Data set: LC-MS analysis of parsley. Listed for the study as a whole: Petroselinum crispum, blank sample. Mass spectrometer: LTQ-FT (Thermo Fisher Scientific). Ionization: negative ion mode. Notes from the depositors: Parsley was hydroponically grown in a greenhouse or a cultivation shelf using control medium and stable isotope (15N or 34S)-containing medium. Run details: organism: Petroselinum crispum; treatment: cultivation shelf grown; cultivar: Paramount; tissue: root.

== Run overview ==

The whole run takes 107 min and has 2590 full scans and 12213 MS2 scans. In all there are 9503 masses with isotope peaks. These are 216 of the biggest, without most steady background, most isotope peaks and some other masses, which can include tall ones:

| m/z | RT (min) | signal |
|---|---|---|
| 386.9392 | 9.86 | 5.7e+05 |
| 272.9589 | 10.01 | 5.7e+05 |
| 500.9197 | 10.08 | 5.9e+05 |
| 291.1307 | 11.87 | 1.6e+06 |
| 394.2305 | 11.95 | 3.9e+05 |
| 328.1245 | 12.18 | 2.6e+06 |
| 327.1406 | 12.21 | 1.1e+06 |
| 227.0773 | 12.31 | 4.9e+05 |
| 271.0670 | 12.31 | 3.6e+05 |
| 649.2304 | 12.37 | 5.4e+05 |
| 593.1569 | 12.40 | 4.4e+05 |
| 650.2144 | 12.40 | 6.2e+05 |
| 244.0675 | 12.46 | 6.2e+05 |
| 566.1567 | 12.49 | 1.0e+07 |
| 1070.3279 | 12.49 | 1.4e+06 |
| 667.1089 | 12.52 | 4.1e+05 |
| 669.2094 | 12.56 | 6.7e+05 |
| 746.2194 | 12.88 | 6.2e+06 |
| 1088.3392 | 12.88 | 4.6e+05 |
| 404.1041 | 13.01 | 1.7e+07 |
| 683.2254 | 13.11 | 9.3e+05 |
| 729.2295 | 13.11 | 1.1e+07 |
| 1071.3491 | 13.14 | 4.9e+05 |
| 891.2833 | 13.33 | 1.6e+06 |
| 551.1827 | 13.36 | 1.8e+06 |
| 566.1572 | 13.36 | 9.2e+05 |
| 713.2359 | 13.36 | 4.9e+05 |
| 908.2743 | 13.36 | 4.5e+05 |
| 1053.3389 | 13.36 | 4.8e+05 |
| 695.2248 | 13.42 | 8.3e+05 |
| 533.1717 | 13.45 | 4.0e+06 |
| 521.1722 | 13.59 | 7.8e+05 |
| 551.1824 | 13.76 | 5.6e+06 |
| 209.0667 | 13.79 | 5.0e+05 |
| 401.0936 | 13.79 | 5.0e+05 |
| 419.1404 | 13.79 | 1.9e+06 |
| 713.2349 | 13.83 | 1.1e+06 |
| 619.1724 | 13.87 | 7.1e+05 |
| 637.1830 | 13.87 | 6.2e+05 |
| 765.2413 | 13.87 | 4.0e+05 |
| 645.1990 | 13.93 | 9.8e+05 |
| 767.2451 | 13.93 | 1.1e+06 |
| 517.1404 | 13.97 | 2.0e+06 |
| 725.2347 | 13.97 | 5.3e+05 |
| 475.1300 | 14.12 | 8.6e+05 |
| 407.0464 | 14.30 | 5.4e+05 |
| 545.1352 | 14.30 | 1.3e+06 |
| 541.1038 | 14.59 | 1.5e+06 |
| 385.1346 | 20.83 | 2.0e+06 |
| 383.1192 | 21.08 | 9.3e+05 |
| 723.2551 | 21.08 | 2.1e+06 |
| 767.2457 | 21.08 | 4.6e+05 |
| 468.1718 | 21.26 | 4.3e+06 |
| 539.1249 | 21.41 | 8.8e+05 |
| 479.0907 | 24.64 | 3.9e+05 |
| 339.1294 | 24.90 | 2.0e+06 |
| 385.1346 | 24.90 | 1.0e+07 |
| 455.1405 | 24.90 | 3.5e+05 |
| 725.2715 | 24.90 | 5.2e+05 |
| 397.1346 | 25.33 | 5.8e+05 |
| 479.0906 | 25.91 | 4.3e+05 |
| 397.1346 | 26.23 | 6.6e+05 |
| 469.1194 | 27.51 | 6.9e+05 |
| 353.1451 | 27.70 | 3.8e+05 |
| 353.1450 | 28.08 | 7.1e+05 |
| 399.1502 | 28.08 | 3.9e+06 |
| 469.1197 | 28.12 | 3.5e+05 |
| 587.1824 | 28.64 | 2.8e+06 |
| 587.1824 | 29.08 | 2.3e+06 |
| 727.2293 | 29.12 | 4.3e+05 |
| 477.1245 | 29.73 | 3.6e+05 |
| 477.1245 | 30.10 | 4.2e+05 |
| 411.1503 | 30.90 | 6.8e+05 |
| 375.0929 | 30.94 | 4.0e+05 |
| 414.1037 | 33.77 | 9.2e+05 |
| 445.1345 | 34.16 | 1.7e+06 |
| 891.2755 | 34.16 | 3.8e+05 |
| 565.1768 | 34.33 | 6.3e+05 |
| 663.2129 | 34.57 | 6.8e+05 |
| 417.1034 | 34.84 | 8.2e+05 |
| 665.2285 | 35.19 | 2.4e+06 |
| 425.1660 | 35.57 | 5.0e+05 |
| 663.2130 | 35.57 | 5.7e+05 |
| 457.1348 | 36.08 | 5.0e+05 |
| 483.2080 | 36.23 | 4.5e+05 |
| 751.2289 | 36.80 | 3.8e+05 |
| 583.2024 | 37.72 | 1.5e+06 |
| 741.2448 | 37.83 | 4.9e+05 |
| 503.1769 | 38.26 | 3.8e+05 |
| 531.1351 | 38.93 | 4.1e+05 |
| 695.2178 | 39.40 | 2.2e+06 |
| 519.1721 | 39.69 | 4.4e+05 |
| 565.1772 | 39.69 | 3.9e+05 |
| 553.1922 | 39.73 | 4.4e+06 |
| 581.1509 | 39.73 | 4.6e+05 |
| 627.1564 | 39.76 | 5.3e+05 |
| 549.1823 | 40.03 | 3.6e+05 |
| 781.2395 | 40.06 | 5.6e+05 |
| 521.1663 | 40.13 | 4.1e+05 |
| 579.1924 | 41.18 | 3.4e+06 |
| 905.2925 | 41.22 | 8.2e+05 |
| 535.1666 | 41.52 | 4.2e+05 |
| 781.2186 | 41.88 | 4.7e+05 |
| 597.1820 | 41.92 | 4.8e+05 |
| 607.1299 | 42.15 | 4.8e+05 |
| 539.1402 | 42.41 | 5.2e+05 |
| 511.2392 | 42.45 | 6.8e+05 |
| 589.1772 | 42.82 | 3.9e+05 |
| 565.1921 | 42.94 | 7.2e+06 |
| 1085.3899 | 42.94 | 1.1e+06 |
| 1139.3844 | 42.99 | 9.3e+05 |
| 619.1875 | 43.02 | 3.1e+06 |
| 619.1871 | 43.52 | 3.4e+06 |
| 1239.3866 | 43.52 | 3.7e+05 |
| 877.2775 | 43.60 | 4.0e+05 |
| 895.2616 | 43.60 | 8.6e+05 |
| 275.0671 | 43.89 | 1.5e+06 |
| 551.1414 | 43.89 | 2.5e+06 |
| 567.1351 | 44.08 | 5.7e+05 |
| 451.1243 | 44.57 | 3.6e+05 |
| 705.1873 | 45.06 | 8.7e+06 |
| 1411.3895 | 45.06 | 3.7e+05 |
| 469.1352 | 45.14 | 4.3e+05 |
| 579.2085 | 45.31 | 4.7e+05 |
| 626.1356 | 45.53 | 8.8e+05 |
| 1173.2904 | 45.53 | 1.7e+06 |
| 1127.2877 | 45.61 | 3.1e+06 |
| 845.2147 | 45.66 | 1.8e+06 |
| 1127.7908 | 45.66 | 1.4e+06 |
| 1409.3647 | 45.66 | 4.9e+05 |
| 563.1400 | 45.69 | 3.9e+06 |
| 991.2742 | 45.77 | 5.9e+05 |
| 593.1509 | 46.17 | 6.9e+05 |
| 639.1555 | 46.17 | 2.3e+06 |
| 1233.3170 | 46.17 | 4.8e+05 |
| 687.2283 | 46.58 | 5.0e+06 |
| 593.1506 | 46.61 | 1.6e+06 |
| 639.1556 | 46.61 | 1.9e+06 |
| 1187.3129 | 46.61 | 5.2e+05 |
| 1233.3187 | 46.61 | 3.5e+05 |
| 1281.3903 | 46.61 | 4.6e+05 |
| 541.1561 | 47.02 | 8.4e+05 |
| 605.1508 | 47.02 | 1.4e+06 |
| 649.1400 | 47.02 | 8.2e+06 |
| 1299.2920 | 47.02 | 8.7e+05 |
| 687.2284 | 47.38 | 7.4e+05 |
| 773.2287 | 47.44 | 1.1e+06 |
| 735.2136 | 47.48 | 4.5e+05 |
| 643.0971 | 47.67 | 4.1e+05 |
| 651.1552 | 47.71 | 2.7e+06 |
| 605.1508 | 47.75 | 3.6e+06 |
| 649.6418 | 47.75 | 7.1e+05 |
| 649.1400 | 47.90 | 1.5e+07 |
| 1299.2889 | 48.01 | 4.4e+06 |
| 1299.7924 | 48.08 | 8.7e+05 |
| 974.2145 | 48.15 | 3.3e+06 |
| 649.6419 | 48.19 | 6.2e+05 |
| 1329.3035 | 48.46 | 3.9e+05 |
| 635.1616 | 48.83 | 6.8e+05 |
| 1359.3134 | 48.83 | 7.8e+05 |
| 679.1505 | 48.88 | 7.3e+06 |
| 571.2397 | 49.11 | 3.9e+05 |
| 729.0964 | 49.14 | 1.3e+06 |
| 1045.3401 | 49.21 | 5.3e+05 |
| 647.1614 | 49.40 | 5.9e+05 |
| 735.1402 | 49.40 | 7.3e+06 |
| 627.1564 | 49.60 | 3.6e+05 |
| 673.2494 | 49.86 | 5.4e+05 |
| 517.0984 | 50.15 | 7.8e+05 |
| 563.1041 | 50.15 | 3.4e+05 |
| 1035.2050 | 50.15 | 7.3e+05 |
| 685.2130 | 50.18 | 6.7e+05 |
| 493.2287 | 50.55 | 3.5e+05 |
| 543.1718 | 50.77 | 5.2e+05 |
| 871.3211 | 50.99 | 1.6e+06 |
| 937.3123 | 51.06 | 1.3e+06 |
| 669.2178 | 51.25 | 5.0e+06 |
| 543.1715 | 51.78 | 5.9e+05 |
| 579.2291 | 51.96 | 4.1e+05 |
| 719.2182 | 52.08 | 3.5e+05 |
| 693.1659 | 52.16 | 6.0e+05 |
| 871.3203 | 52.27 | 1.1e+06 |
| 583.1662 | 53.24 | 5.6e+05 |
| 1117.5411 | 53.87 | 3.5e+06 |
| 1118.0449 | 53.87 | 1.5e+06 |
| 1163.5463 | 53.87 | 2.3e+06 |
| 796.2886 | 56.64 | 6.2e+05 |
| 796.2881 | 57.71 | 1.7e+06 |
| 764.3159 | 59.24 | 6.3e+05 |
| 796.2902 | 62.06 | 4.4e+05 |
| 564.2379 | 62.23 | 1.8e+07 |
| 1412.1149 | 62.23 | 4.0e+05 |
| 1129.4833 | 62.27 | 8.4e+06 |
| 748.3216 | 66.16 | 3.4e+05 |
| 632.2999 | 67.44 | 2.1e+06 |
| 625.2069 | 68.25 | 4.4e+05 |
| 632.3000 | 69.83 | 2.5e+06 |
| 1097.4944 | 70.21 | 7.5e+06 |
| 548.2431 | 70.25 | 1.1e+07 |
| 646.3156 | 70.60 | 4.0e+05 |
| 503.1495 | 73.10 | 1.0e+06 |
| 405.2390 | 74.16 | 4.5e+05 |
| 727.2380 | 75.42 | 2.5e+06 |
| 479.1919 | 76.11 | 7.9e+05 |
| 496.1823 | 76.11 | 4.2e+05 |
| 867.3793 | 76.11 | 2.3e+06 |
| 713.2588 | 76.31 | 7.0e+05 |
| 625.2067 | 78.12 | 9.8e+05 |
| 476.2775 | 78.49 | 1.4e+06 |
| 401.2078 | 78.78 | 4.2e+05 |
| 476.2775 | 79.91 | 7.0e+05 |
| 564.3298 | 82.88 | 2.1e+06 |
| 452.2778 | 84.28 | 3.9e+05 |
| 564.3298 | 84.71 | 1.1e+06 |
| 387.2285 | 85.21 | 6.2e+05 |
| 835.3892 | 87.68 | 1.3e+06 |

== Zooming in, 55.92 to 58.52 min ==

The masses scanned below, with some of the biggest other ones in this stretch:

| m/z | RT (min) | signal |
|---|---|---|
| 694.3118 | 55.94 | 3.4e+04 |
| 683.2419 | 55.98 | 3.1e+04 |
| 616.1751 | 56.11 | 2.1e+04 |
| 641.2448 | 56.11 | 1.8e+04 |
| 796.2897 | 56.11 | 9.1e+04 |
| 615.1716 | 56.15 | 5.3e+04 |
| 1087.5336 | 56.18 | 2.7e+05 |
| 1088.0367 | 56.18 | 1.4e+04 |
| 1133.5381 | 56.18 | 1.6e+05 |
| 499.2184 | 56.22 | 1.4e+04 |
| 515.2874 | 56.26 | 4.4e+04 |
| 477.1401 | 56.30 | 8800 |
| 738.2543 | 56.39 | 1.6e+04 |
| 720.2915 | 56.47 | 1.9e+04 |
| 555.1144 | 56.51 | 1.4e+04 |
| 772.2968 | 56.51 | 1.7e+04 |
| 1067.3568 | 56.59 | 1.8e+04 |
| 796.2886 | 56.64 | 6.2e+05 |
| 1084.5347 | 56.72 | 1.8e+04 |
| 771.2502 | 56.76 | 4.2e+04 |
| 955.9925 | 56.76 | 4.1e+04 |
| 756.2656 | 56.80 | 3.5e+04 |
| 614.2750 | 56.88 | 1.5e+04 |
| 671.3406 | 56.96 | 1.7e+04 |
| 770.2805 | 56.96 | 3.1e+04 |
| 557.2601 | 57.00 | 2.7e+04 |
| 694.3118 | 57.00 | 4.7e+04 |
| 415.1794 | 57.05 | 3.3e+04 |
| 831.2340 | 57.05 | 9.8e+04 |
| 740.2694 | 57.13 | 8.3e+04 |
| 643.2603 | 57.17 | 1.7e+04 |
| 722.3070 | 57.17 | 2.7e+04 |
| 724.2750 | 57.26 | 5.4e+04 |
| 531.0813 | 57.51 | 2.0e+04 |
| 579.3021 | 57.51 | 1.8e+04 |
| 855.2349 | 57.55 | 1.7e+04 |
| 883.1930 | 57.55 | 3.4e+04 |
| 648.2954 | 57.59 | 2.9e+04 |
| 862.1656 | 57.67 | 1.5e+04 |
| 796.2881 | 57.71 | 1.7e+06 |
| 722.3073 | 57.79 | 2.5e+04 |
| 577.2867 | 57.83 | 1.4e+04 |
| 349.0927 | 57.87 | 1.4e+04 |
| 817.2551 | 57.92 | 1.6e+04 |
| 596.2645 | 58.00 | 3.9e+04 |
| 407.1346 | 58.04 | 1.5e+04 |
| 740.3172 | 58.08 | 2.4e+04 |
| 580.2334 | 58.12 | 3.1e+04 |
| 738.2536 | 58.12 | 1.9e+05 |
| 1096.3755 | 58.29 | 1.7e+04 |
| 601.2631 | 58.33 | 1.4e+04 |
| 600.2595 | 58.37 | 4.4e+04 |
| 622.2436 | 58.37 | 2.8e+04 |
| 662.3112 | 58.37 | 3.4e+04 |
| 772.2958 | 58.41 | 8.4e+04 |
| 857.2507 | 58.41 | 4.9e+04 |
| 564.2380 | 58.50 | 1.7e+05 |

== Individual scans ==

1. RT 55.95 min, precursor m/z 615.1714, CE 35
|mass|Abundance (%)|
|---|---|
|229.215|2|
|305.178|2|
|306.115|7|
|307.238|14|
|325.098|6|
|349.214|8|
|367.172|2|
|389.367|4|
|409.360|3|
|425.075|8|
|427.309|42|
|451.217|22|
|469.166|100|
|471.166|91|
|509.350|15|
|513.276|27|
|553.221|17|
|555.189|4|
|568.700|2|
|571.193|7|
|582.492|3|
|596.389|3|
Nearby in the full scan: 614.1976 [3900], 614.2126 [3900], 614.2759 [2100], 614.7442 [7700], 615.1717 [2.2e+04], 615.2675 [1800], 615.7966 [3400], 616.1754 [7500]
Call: Ion C30H31O14-, likely [M-H]- of C30H32O14; structure open. A better scan would help confirm this. Estimated probability 0.88.
Structure candidates for C30H32O14 [M-H]-, most likely first:
CC(O)(CC(=O)O)CC(=O)OCC1OC(OC(=O)C=Cc2ccc(O)cc2)C(OC(=O)C=Cc2ccc(O)cc2)C(O)C1O (in silico) (10%)
none of these (90%)
Fragment ions:
425.075 C18H17O12- loss of C12H14O2
469.166 C29H25O6-
471.166 C25H27O9- loss of C5H4O5

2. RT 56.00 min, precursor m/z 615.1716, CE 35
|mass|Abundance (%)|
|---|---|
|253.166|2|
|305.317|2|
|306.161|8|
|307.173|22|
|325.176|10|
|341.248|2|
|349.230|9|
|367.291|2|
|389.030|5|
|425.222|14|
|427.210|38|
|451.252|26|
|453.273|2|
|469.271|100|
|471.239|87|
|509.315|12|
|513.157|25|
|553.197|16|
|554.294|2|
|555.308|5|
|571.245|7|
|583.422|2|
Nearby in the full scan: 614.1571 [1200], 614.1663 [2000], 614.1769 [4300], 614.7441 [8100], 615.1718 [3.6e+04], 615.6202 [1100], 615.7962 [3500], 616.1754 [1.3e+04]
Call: Composition C30H31O14-; not identified further. A better scan would help confirm this. Some main peaks are unassigned, so the spectrum may be mixed.

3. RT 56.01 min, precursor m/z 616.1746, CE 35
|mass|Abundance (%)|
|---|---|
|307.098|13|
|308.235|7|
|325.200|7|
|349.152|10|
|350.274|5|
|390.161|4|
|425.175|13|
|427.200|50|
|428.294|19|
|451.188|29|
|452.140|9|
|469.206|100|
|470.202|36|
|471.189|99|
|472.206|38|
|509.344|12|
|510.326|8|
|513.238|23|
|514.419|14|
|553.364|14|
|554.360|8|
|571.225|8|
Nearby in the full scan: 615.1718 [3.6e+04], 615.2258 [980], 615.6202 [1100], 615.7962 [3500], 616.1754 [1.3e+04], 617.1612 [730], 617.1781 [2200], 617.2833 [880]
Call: Tentative composition C30H31O14-. What was isolated is the M+1 isotope of that ion.

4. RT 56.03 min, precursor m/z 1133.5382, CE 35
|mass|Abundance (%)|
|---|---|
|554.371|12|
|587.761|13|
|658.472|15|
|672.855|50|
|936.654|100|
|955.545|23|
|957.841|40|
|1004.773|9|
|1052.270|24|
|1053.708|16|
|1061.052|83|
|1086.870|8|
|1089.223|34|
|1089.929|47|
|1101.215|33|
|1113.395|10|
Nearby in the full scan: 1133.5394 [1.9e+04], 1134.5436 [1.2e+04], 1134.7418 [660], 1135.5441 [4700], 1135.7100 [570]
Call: Tentative composition C54H85O25-. Some main peaks are unassigned, so the spectrum may be mixed.

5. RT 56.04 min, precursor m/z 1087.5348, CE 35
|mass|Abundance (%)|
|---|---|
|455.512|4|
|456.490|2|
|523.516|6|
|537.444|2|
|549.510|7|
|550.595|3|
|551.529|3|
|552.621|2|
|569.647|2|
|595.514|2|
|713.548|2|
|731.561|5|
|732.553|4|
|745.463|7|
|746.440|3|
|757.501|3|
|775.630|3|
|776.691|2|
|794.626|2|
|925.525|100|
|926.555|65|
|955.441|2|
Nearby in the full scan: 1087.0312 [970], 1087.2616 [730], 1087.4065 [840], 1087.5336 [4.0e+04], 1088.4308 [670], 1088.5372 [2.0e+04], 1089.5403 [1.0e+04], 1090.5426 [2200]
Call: Tentative composition C53H83O23-. Another ion of the same compound would help confirm this.

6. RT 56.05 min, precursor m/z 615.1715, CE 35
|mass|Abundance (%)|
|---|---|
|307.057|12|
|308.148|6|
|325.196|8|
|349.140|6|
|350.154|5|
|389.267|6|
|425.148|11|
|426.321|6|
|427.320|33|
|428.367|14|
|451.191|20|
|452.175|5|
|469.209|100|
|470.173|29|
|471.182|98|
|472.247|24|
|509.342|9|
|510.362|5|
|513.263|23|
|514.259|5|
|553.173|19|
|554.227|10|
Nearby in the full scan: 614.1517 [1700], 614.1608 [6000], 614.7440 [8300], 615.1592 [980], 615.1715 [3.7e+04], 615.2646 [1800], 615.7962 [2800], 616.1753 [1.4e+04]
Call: Composition C30H31O14-; not identified further. A better scan would help confirm this. Some main peaks are unassigned, so the spectrum may be mixed.

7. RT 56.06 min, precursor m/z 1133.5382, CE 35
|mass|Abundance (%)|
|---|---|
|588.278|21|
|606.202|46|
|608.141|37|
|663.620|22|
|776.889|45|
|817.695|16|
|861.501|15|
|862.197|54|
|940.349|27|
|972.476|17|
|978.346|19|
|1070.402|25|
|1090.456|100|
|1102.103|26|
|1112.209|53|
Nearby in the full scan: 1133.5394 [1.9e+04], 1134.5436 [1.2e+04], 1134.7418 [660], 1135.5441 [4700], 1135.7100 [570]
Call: Tentative composition C54H85O25-. A better scan would help confirm this. Some main peaks are unassigned, so the spectrum may be mixed.

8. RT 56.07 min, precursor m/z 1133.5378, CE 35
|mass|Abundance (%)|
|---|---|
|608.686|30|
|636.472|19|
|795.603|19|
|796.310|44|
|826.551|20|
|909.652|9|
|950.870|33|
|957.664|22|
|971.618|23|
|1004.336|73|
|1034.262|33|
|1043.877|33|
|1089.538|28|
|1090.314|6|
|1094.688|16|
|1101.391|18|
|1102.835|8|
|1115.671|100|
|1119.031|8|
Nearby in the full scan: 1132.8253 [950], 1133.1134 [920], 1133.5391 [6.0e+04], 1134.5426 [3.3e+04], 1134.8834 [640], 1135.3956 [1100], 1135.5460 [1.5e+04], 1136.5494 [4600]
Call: Tentative composition C54H85O25-. Some main peaks are unassigned, so the spectrum may be mixed.

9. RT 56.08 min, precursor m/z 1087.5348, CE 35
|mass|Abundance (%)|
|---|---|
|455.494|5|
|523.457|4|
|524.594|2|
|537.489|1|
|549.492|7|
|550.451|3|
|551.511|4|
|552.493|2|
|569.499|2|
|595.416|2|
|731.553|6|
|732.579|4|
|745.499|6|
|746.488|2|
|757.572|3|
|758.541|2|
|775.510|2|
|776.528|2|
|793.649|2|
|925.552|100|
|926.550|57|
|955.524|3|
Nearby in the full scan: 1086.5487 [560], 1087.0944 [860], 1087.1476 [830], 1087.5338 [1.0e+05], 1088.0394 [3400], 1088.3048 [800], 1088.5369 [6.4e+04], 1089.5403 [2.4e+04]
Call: Tentative composition C53H83O23-. Another ion of the same compound would help confirm this. Estimated probability 0.71.
Fragment ions:
925.552 C49H81O16- loss of C4H2O7

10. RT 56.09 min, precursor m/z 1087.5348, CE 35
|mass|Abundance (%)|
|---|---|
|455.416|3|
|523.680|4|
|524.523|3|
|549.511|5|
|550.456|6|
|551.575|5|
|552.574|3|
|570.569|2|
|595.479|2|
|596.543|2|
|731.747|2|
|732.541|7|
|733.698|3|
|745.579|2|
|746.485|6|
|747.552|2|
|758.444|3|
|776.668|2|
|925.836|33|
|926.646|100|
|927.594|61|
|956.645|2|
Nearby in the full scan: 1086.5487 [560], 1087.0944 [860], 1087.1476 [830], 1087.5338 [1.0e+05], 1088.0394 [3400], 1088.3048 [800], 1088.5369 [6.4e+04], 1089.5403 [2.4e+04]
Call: Tentative composition C53H83O23-. Another ion of the same compound would help confirm this. Some main peaks are unassigned, so the spectrum may be mixed.

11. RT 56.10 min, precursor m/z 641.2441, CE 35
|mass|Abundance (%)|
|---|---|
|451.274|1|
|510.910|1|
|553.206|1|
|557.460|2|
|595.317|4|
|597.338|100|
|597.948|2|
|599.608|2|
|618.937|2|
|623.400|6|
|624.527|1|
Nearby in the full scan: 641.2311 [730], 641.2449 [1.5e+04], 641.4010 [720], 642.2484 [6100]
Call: Tentative composition C30H41O15-. Some main peaks are unassigned, so the spectrum may be mixed.

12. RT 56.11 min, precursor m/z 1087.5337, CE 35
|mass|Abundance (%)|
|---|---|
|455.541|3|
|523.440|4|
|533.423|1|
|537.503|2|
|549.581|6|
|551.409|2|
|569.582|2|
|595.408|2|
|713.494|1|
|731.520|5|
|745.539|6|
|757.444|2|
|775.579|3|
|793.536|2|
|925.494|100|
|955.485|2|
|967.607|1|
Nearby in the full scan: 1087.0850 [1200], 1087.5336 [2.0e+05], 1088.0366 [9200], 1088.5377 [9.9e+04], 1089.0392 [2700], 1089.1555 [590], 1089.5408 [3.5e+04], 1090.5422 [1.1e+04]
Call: Tentative composition C53H83O23-. Another ion of the same compound would help confirm this. Estimated probability 0.72.
Fragment ions:
745.539 C48H73O6-
925.494 C51H73O15-

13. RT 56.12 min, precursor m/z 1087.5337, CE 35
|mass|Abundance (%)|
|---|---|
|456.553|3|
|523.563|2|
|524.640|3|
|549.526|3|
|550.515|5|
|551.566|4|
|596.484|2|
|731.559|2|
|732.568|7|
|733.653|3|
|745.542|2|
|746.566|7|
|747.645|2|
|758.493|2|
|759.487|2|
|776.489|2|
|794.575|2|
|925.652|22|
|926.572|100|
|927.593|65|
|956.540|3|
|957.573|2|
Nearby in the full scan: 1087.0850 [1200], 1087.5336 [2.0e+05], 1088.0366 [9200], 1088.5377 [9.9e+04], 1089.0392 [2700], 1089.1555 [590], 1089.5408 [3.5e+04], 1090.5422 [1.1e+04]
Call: Tentative composition C53H83O23-. Another ion of the same compound would help confirm this. Some main peaks are unassigned, so the spectrum may be mixed.

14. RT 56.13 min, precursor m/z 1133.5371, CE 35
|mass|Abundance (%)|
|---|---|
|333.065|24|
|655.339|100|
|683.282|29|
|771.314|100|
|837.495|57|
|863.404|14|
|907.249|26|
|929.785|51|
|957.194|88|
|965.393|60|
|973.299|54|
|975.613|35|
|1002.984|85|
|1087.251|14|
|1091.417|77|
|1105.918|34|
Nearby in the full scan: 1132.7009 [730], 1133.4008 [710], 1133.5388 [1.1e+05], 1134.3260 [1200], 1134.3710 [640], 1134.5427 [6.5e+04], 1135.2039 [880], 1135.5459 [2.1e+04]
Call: Tentative composition C54H85O25-. A better scan would help confirm this. Some main peaks are unassigned, so the spectrum may be mixed.

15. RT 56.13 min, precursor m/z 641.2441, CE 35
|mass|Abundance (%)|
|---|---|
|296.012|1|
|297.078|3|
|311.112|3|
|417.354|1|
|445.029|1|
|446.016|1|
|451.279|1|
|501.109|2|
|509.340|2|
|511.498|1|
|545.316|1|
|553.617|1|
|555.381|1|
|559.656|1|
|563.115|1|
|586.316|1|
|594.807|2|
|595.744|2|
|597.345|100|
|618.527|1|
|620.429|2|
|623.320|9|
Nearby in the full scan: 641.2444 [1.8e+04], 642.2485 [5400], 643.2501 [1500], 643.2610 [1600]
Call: Tentative composition C30H41O15-. Some main peaks are unassigned, so the spectrum may be mixed.

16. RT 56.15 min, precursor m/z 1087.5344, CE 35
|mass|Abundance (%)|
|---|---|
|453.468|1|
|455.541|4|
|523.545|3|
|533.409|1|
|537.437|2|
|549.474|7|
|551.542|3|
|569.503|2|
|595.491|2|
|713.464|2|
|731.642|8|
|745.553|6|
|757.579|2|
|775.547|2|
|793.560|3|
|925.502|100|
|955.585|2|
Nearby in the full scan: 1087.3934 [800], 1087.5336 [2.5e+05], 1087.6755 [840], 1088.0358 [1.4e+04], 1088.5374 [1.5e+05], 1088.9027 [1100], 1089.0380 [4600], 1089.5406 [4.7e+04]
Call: Tentative composition C53H83O23-. Another ion of the same compound would help confirm this. Estimated probability 0.72.
Fragment ions:
925.502 C44H77O20- loss of C9H6O3

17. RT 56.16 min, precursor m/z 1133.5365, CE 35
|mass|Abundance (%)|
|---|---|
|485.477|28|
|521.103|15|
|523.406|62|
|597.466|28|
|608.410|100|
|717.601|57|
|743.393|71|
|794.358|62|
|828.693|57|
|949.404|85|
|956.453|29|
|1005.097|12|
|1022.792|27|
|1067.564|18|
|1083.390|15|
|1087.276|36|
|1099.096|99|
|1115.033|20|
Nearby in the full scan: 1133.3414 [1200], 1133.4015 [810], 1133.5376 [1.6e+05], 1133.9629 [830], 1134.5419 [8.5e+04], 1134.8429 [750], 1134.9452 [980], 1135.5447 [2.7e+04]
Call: Tentative composition C54H85O25-. A better scan would help confirm this. Some main peaks are unassigned, so the spectrum may be mixed.

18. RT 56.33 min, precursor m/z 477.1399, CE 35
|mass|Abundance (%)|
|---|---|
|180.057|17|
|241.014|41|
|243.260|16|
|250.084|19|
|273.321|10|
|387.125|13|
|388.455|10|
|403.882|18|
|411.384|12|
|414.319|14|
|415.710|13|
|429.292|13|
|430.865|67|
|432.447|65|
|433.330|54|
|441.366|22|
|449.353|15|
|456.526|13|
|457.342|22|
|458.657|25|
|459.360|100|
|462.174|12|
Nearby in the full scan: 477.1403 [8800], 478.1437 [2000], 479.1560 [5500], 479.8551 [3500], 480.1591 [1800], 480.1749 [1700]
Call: Tentative composition C23H25O11-. Some main peaks are unassigned, so the spectrum may be mixed.

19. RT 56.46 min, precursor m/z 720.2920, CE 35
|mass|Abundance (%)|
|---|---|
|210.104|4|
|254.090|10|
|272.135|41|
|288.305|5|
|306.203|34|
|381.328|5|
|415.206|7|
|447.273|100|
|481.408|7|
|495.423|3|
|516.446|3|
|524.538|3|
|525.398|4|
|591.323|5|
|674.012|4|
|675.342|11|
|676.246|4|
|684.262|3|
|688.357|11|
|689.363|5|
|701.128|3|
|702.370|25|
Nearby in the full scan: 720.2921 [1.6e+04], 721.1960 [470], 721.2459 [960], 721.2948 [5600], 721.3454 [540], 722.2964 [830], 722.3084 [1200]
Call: Formula candidates: C41H42N3O9-, score 0.24.

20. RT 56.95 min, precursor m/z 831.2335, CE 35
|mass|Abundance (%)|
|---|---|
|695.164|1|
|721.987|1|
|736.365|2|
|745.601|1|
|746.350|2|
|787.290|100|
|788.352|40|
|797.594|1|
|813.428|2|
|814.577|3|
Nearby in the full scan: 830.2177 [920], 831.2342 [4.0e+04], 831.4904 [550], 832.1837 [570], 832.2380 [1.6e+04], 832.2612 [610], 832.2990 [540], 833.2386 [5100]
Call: Tentative composition C39H43O20-. A better scan would help confirm this. Some main peaks are unassigned, so the spectrum may be mixed.

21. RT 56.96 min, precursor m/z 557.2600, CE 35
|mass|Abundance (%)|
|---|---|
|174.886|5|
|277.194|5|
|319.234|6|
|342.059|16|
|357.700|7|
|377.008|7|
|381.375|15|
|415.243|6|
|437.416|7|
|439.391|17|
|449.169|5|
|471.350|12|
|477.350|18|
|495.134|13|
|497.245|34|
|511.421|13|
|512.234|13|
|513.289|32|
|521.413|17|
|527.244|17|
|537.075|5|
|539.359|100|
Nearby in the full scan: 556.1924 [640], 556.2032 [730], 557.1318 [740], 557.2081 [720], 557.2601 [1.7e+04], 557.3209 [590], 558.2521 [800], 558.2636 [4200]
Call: Tentative composition C27H41O12-. Some main peaks are unassigned, so the spectrum may be mixed.

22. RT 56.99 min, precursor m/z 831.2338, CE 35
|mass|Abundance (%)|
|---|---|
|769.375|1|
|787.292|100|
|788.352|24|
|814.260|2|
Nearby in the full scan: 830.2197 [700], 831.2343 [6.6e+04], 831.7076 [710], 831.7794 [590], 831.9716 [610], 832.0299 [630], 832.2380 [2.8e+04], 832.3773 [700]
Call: Tentative composition C39H43O20-. A better scan would help confirm this. Some main peaks are unassigned, so the spectrum may be mixed.

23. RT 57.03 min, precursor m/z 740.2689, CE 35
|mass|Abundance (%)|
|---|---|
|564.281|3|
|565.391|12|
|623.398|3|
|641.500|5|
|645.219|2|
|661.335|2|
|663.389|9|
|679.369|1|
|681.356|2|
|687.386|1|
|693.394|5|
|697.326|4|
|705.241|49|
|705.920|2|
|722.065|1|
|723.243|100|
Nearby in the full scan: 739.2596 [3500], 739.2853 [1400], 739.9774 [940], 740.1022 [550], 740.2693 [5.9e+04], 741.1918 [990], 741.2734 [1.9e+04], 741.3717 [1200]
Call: Formula candidates: C38H43FNO13-, score 0.09. Mass differences fit NH3 to 723.243.

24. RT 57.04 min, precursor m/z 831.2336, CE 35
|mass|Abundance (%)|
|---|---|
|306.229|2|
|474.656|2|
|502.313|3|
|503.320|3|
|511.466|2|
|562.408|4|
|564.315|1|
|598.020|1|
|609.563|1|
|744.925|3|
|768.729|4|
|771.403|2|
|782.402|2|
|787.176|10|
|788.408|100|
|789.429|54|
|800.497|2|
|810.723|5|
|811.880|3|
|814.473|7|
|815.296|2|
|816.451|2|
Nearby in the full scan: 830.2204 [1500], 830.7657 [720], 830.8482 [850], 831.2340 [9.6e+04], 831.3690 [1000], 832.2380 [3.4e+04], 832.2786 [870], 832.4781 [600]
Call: Tentative composition C39H43O20-. A better scan would help confirm this. Some main peaks are unassigned, so the spectrum may be mixed.

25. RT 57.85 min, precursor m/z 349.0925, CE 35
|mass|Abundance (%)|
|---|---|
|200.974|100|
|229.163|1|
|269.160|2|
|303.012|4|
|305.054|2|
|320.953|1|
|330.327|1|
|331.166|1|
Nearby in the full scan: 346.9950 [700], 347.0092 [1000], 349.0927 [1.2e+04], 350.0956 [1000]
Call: Tentative composition C17H17O8-. A better scan would help confirm this. Some main peaks are unassigned, so the spectrum may be mixed.

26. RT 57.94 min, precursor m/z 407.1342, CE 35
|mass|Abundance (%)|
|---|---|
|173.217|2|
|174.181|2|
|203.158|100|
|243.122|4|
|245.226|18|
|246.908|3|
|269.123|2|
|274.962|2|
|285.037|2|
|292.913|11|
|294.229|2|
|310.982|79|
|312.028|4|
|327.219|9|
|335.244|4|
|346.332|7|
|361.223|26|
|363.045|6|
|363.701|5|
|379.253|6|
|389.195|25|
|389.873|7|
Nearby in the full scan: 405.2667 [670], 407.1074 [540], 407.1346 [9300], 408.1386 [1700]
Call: Tentative composition C20H23O9-. A better scan would help confirm this. Some main peaks are unassigned, so the spectrum may be mixed.

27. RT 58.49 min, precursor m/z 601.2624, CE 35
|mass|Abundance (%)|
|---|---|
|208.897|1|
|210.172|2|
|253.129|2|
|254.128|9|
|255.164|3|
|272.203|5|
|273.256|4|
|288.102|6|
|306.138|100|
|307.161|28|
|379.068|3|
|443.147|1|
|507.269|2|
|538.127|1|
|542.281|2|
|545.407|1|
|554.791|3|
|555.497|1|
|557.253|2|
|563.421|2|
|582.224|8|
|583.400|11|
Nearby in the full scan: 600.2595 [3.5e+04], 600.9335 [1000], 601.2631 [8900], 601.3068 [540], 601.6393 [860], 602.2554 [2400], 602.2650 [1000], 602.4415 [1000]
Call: Unknown.

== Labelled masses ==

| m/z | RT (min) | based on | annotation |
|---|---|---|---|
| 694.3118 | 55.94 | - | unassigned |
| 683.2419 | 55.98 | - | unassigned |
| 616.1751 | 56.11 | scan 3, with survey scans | probably an isotope peak of 615.1716 |
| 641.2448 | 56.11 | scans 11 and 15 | tentatively C30H41O15- (the spectrum may be mixed) |
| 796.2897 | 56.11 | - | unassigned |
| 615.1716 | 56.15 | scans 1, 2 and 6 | probably C30H32O14 [M-H]- |
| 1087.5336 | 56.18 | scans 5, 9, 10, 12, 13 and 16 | tentatively C53H83O23- |
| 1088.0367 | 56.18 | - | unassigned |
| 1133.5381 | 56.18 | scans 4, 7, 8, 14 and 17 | tentatively C54H85O25- (the spectrum may be mixed) |
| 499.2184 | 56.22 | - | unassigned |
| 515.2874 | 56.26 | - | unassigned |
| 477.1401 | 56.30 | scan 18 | tentatively C23H25O11- (the spectrum may be mixed) |
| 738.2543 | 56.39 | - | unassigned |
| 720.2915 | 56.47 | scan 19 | unassigned |
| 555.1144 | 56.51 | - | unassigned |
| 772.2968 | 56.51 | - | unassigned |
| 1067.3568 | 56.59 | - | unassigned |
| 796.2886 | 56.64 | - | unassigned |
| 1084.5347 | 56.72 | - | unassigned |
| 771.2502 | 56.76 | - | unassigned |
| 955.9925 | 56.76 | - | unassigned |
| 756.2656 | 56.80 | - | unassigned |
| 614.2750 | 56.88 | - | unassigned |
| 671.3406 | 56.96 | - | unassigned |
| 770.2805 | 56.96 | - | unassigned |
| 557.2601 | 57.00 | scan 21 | tentatively C27H41O12- (the spectrum may be mixed) |
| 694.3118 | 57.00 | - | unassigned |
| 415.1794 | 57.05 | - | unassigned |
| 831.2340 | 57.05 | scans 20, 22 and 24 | tentatively C39H43O20- (the spectrum may be mixed) |
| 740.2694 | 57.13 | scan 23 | unassigned |
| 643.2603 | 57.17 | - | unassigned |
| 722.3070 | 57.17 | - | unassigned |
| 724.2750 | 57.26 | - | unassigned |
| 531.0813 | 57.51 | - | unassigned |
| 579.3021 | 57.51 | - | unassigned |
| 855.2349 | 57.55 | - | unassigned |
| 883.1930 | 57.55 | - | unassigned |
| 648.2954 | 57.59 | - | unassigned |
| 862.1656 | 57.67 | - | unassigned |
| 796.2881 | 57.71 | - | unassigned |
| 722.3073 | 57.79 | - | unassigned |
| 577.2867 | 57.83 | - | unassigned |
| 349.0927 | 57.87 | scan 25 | tentatively C17H17O8- (the spectrum may be mixed) |
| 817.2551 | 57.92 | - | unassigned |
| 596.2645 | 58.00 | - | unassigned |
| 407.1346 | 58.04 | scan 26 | tentatively C20H23O9- (the spectrum may be mixed) |
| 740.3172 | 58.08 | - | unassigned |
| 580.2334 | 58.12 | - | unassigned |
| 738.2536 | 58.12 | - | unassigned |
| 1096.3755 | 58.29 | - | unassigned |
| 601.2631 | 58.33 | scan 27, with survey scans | probably an isotope peak of 600.2595 |
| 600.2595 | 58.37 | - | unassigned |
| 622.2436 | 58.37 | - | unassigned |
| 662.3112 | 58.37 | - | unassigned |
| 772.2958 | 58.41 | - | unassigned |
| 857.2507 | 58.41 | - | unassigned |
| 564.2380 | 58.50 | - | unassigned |